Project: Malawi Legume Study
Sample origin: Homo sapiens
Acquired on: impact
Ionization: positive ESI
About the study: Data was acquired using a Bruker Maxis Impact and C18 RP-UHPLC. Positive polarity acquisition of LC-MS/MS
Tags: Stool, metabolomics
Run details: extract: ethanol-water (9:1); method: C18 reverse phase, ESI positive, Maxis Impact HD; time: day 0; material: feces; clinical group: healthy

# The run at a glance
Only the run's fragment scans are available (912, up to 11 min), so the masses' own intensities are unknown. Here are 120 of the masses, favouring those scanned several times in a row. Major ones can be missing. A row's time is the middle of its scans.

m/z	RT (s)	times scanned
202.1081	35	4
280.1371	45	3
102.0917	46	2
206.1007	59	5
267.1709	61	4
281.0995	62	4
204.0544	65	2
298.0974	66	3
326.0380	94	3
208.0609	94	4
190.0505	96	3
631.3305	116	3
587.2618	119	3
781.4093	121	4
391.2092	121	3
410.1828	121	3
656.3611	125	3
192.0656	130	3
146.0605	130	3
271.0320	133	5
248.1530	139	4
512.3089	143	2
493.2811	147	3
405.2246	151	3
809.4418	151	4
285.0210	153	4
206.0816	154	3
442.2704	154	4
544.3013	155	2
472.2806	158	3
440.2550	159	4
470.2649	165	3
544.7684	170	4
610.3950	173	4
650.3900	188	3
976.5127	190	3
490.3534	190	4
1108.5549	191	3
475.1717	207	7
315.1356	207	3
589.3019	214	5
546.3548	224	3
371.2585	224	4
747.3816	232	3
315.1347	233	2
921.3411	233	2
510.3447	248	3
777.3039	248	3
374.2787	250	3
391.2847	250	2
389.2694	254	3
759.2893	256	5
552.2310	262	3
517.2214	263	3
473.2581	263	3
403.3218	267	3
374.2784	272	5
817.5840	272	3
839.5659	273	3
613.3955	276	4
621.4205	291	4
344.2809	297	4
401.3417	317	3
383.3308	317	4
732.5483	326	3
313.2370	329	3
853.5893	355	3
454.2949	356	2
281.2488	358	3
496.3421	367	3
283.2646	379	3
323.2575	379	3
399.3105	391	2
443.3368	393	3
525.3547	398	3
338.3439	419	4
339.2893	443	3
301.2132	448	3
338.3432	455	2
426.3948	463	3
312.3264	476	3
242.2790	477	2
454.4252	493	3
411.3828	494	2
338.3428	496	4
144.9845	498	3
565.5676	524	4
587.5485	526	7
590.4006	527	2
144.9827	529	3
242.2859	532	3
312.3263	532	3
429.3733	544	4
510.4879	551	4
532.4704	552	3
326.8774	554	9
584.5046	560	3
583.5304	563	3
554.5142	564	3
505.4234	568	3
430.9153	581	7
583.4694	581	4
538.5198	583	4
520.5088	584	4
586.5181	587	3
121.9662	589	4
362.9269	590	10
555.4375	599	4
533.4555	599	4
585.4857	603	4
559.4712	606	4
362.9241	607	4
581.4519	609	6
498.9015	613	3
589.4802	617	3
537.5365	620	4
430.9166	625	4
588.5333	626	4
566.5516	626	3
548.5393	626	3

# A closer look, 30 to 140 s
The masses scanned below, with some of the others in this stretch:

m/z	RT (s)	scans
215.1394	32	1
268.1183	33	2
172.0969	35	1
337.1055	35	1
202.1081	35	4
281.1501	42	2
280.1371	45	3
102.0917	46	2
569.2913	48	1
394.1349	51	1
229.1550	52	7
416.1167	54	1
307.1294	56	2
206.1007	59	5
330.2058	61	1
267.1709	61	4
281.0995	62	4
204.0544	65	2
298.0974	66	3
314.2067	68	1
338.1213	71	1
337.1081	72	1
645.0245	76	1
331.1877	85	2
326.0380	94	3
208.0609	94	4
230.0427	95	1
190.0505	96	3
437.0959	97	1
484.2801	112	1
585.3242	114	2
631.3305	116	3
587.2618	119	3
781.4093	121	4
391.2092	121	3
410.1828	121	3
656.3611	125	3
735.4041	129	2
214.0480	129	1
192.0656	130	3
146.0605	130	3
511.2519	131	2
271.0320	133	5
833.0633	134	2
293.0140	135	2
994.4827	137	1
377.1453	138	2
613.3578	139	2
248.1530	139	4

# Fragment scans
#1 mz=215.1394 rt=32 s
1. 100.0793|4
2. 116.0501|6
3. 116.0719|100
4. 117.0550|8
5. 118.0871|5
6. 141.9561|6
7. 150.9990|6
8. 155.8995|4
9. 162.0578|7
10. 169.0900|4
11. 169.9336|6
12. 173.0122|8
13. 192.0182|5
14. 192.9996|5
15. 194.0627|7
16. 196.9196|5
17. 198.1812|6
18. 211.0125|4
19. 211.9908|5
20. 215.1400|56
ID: Tentative composition C10H19N2O3+. Estimated probability 0.55.
Annotated peaks: m/z 215.1400 C10H19N2O3+ precursor; m/z 118.0871 C5H12NO2+ (loss of C5H7NO); m/z 117.0550 C5H9O3+ (loss of C5H10N2); m/z 116.0719 C5H10NO2+ (loss of C5H9NO); m/z 116.0501 C8H6N+
Structure candidates for C10H18N2O3 [M+H]+, most likely first: Valylproline, CC(C)C(N)C(=O)N1CCCC1C(=O)O 20%; other 80%

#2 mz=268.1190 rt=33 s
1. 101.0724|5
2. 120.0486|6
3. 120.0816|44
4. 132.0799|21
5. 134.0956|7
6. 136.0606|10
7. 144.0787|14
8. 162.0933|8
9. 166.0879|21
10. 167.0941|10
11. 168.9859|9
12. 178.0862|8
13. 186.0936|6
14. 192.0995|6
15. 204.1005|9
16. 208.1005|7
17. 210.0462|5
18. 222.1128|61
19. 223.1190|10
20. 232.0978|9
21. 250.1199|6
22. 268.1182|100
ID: C13H18NO5+; most likely C13H17NO5 as [M+H]+. No structure assigned. Estimated probability 0.89. Likely class: Carboxylic acids and derivatives.
Annotated peaks: m/z 268.1182 C13H18NO5+ precursor; m/z 232.0978 C13H14NO3+ (loss of 2 H2O); m/z 222.1128 C12H16NO3+ (loss of CH2O2); m/z 204.1005 C12H14NO2+ (loss of CH2O2 + H2O); m/z 178.0862 C10H12NO2+ (loss of C3H6O3); m/z 136.0606 C4H10NO4+ (loss of C9H8O); m/z 134.0956 C9H12N+ (loss of C4H6O5); m/z 132.0799 C9H10N+ (loss of C4H8O5); m/z 120.0816 C8H10N+ (loss of C5H8O5)

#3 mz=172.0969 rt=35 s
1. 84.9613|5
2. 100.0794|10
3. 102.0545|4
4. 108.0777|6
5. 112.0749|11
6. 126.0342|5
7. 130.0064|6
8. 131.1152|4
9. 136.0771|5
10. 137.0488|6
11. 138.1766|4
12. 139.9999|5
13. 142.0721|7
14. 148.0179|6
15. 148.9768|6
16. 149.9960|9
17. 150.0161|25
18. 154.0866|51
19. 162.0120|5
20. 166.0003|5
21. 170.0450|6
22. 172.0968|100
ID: C8H14NO3+; most likely C8H13NO3 as [M+H]+. No structure assigned.

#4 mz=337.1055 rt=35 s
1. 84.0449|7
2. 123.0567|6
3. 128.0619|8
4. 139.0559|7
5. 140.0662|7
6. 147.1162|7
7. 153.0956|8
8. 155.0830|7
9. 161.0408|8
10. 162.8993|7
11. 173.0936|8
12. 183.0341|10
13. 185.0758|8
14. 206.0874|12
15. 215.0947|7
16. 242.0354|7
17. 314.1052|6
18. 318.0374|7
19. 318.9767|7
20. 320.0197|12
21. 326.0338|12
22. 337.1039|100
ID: Ion formula C18H18NaO5+; adduct and structure open. This ion alone may not settle the call.

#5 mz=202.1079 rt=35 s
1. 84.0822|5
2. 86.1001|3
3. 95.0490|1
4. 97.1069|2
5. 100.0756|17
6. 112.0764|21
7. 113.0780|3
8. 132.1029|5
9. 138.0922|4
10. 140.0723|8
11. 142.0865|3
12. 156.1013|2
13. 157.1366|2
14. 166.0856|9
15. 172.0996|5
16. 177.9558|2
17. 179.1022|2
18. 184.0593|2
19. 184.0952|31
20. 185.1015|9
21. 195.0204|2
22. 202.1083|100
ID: C9H16NO4+; most likely C9H15NO4 as [M+H]+. No structure assigned. Estimated probability 0.81.
Annotated peaks: m/z 202.1083 C9H16NO4+ precursor; m/z 166.0856 C9H12NO2+ (loss of 2 H2O); m/z 156.1013 C8H14NO2+ (loss of CH2O2); m/z 142.0865 C7H12NO2+ (loss of C2H4O2); m/z 138.0922 C8H12NO+ (loss of CH2O2 + H2O); m/z 132.1029 C6H14NO2+ (loss of C3H2O2); m/z 112.0764 C6H10NO+ (loss of C3H6O3); m/z 100.0756 C5H10NO+ (loss of C4H6O3); m/z 95.0490 C6H7O+ (loss of C3H9NO3)

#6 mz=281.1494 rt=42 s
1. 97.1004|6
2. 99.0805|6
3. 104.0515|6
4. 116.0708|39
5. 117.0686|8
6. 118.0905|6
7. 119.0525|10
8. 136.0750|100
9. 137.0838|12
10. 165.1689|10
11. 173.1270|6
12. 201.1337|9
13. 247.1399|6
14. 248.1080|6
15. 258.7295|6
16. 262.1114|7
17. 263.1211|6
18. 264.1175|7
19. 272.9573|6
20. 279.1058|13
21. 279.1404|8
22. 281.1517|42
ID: C14H21N2O4+; most likely C14H20N2O4 as [M+H]+. No structure assigned. Estimated probability 0.88.
Annotated peaks: m/z 281.1517 C14H21N2O4+ precursor; m/z 136.0750 C8H10NO+ (loss of C6H11NO3); m/z 116.0708 C5H10NO2+ (loss of C9H11NO2); m/z 99.0805 C6H11O+ (loss of C8H10N2O3); m/z 97.1004 C7H13+ (loss of C7H8N2O4)
Structure candidates for C14H20N2O4 [M+H]+, most likely first: Tyrosyl-Valine, CC(C)C(NC(=O)C(N)Cc1ccc(O)cc1)C(=O)O 6%; CCCC(NC(=O)C(N)Cc1ccc(O)cc1)C(=O)O (in silico) 6%; other 88%

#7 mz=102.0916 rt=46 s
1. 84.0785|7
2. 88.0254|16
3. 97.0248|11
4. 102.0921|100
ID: Tentative composition C5H12NO+.

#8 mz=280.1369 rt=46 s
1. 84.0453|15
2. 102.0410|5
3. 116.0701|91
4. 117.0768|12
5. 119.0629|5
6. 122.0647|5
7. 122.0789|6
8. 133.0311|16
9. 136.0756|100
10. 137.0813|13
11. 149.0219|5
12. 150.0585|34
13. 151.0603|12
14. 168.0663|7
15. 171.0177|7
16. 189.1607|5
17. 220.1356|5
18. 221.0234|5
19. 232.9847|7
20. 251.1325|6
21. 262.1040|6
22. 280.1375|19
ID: Tentative formulas, best first: C15H22NO2S+ 0.63. If right, neutral C15H21NO2S, [M+H]+. Under C15H22NO2S+: peaks explained: 150.0585 C5H12NO2S+, 136.0756 C8H10NO+, 133.0311 C5H9O2S+, 122.0647 C4H12NOS+, 116.0701 C5H10NO2+, 84.0453 C4H6NO+.

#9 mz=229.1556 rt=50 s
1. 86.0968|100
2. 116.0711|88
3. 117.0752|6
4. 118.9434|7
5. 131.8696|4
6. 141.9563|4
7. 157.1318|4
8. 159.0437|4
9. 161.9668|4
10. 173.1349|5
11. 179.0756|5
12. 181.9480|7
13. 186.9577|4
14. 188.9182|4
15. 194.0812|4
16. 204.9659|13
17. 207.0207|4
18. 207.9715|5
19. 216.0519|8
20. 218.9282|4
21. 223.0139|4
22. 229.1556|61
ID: C11H21N2O3+; most likely C11H20N2O3 as [M+H]+. No structure assigned. Estimated probability 0.89.
Annotated peaks: m/z 229.1556 C11H21N2O3+ precursor; m/z 116.0711 C5H10NO2+ (loss of C6H11NO); m/z 86.0968 C5H12N+ (loss of C6H9NO3)
Structure candidates for C11H20N2O3 [M+H]+, most likely first: H-Ile-Pro-OH, CCC(C)C(N)C(=O)N1CCCC1C(=O)O 20%; Leucylproline, CC(C)CC(N)C(=O)N1CCCC1C(=O)O 16%; other 64%

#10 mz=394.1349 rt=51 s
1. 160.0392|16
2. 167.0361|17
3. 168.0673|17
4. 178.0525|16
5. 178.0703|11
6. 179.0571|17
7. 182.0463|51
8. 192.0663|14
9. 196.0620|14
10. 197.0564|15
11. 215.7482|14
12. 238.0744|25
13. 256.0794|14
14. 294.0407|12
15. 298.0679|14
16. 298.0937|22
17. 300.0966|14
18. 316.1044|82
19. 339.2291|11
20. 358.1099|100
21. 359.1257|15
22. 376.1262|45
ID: Tentative composition C15H24NO11+. Estimated probability 0.55.
Annotated peaks: m/z 376.1262 C15H22NO10+ (loss of H2O); m/z 316.1044 C13H18NO8+ (loss of C2H6O3); m/z 298.0937 C13H16NO7+; m/z 196.0620 C9H10NO4+ (loss of C6H14O7); m/z 192.0663 C10H10NO3+; m/z 182.0463 C8H8NO4+; m/z 178.0703 C6H12NO5+; m/z 160.0392 C9H6NO2+
Structure candidates for C15H23NO11 [M+H]+, most likely first: CC(=O)NC(C(O)CC(=O)C(=O)O)C(O)C(O)C(COC(C)=O)OC(C)=O 22%; CC(=O)NC(C(O)CC(=O)C(=O)O)C(O)C(OC(C)=O)C(O)COC(C)=O 6%; CC(=O)NC1C(O)CC(O)(C(=O)O)OC1C(OC(C)=O)C(O)COC(C)=O 5%; other 67%

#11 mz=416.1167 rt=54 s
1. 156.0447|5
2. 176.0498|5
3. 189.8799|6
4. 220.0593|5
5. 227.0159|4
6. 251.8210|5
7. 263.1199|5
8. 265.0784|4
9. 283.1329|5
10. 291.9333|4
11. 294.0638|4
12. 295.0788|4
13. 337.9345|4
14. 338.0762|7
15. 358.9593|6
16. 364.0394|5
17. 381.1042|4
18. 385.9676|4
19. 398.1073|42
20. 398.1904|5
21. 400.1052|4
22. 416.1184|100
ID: Tentative composition C15H23NNaO11+. This ion alone may not settle the call. Estimated probability 0.55.
Annotated peaks: m/z 416.1184 C15H23NNaO11+ precursor; m/z 398.1073 C15H21NNaO10+ (loss of H2O); m/z 295.0788 C12H16NaO7+ (loss of C3H7NO4); m/z 227.0159 C7H8NaO7+ (loss of C8H15NO4); m/z 156.0447 C10H6NO+

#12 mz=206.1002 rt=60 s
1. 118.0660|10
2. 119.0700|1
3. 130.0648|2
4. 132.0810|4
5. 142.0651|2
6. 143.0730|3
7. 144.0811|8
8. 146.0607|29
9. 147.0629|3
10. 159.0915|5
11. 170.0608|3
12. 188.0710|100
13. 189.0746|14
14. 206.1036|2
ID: Fragments with one fitting formula: 144.0811 C10H10N+, 118.0660 C8H8N+.

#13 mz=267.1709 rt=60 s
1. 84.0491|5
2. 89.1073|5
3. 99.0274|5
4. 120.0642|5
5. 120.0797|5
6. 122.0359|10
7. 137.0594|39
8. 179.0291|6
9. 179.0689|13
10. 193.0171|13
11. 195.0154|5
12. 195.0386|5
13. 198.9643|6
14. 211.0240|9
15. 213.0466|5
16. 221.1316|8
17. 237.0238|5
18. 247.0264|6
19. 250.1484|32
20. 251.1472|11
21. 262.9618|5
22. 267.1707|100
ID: C14H23N2O3+; most likely C14H22N2O3 as [M+H]+. No structure assigned.

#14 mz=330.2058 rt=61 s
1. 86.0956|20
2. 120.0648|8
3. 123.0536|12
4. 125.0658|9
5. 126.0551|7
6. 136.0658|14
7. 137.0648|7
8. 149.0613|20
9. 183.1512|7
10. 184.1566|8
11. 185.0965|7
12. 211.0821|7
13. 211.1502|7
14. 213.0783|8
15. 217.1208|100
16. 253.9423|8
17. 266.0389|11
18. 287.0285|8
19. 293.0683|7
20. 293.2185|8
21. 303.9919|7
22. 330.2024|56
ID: Fragments with one fitting formula: 120.0648 C4H10NO3+, 86.0956 C5H12N+. Often a marker: 86.0956 (leucine or isoleucine immonium); isomers are possible.

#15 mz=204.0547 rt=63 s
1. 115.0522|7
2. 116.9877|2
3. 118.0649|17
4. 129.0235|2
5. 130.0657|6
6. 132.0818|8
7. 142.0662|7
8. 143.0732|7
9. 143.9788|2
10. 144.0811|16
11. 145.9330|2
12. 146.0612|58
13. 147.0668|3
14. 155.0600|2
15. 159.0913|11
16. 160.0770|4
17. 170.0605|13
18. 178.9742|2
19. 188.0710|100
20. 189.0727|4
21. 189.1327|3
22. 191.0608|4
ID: Likely calcium adduct ion: CaC6H14NO4+. Estimated probability 0.66.

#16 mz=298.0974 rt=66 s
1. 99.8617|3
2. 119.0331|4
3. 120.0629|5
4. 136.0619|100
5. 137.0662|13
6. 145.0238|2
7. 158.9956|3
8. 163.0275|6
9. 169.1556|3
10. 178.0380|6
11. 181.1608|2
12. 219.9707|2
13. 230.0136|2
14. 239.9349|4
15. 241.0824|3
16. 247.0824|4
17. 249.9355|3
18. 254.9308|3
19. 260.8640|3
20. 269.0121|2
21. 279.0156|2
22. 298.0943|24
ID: [M+H]+ of C11H15N5O3S; best candidate, uncertain: 5'-methylthioadenosine, CSCC1OC(n2cnc3c(N)ncnc32)C(O)C1O. Estimated probability 0.68.
Annotated peaks: m/z 298.0943 C11H16N5O3S+ precursor; m/z 136.0619 C5H6N5+ (loss of C6H10O3S)
Structure candidates for C11H15N5O3S [M+H]+, most likely first: 5'-methylthioadenosine, CSCC1OC(n2cnc3c(N)ncnc32)C(O)C1O 68%; other 32%

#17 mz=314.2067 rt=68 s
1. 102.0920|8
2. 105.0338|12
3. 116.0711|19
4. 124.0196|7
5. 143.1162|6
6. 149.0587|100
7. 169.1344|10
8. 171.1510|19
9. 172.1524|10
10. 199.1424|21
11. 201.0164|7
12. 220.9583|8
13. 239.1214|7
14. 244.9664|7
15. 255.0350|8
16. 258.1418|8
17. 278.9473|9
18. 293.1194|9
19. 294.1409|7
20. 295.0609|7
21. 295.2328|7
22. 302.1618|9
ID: Fragments with one fitting formula: 169.1344 C9H17N2O+, 116.0711 C5H10NO2+.

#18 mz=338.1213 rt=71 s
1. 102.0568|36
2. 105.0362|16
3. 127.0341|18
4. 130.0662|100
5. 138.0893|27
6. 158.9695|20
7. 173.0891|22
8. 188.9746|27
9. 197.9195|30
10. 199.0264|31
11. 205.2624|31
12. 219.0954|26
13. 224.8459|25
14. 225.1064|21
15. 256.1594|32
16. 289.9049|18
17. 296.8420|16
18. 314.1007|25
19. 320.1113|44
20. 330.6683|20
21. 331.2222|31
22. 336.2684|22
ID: Neutral losses: H2O to 320.1113. Fragments with one fitting formula: 130.0662 C9H8N+. Often a marker: 130.0662 (indole methylene); isomers are possible.

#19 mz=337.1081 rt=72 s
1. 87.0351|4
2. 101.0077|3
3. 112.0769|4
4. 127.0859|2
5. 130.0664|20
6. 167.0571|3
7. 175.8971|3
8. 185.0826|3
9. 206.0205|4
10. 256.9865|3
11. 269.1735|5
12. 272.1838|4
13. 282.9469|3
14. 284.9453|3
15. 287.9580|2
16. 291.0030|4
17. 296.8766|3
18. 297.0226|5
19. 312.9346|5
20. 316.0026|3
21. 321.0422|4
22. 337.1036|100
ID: Fragments with one fitting formula: 130.0664 C9H8N+, 112.0769 C6H10NO+. Often a marker: 130.0664 (indole methylene); isomers are possible.

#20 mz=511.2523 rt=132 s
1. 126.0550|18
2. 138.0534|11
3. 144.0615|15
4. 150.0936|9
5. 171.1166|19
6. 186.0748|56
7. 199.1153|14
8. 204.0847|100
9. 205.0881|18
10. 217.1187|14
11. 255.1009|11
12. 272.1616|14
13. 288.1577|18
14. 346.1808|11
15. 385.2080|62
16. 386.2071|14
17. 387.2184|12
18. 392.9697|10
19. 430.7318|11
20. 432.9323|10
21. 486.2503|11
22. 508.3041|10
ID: Fragments with one fitting formula: 171.1166 C13H15+.

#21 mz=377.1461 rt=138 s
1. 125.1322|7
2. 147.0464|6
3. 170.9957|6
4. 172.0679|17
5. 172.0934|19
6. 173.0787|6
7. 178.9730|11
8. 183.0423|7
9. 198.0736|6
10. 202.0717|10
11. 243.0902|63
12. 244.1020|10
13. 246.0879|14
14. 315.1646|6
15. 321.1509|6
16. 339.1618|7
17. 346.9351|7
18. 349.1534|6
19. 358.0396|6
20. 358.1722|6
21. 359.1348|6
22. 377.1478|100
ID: [M+H]+ of C17H20N4O6; best candidate, uncertain: Riboflavin, Cc1cc2nc3c(=O)[nH]c(=O)nc-3n(CC(O)C(O)C(O)CO)c2cc1C. Estimated probability 0.56.
Annotated peaks: m/z 377.1478 C17H21N4O6+ precursor; m/z 359.1348 C17H19N4O5+ (loss of H2O); m/z 349.1534 C16H21N4O5+ (loss of CO); m/z 246.0879 C12H12N3O3+ (loss of C5H9NO3); m/z 202.0717 C8H12NO5+ (loss of C9H9N3O); m/z 198.0736 C4H12N3O6+ (loss of C13H9N); m/z 125.1322 C9H17+
Structure candidates for C17H20N4O6 [M+H]+, most likely first: Riboflavin, Cc1cc2nc3c(=O)[nH]c(=O)nc-3n(CC(O)C(O)C(O)CO)c2cc1C 56%; Cc1ccc2c(nc3c(=O)[nH]c(=O)nc-3n2CC(O)C(O)C(O)CO)c1C 6%; C=c1nc2c(c(=O)[nH]1)=Nc1cc(C)c(O)cc1N2CC(O)C(O)C(O)CO 3%; other 35%

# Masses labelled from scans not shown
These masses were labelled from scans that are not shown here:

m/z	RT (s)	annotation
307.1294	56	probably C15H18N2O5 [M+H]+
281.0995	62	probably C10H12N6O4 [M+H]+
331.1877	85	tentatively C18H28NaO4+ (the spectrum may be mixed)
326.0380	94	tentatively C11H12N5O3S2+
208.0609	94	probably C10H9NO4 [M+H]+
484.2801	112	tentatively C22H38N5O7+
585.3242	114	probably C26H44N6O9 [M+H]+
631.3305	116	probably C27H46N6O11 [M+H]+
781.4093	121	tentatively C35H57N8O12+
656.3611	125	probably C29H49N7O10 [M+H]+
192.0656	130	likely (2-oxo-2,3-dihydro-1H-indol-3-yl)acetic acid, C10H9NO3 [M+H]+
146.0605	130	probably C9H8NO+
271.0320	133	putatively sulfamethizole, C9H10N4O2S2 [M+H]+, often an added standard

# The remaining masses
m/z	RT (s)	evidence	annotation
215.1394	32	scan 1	tentatively C10H19N2O3+
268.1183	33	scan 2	probably C13H17NO5 [M+H]+
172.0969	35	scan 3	probably C8H13NO3 [M+H]+
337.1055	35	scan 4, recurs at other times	probably C18H18NaO5+ (perhaps background, or a peak's tail)
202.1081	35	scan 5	probably C9H15NO4 [M+H]+
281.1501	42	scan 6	probably C14H20N2O4 [M+H]+
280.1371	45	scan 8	no label
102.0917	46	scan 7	tentatively C5H12NO+
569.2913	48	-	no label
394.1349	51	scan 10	tentatively C15H24NO11+
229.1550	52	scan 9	probably C11H20N2O3 [M+H]+
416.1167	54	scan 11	tentatively C15H23NNaO11+
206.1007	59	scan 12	no label
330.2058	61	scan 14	no label
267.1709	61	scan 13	probably C14H22N2O3 [M+H]+
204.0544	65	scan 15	probably a calcium adduct ion
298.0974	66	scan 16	tentatively 5'-methylthioadenosine, C11H15N5O3S [M+H]+
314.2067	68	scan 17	no label
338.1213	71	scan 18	no label
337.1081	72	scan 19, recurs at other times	no label (perhaps background, or a peak's tail)
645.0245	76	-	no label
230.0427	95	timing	probably [M+Na]+ of the molecule that gives 208.0609 (C10H9NO4)
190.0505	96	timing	probably [M+H-H2O]+ of the molecule that gives 208.0609 (C10H9NO4)
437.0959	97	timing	probably [2M+Na]+ of the molecule that gives 208.0609 (C10H9NO4)
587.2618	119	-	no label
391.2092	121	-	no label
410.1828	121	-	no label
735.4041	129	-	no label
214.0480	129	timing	probably [M+Na]+ of the molecule that gives 192.0656 (likely (2-oxo-2,3-dihydro-1H-indol-3-yl)acetic acid)
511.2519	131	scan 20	no label
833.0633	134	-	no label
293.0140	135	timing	probably [M+Na]+ of the molecule that gives 271.0320 (putatively sulfamethizole), often an added standard
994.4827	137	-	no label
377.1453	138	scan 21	tentatively Riboflavin, C17H20N4O6 [M+H]+
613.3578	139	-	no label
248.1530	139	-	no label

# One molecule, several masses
- At 94 s, 4 masses probably come from one molecule, C10H9NO4: 208.0609 [M+H]+, 230.0427 [M+Na]+, 190.0505 [M+H-H2O]+ and 437.0959 [2M+Na]+.
- At 130 s, 2 masses probably come from one molecule, likely (2-oxo-2,3-dihydro-1H-indol-3-yl)acetic acid (C10H9NO3): 192.0656 [M+H]+ and 214.0480 [M+Na]+.
- At 133 s, 2 masses probably come from one molecule, putatively sulfamethizole (C9H10N4O2S2), often an added standard: 271.0320 [M+H]+ and 293.0140 [M+Na]+.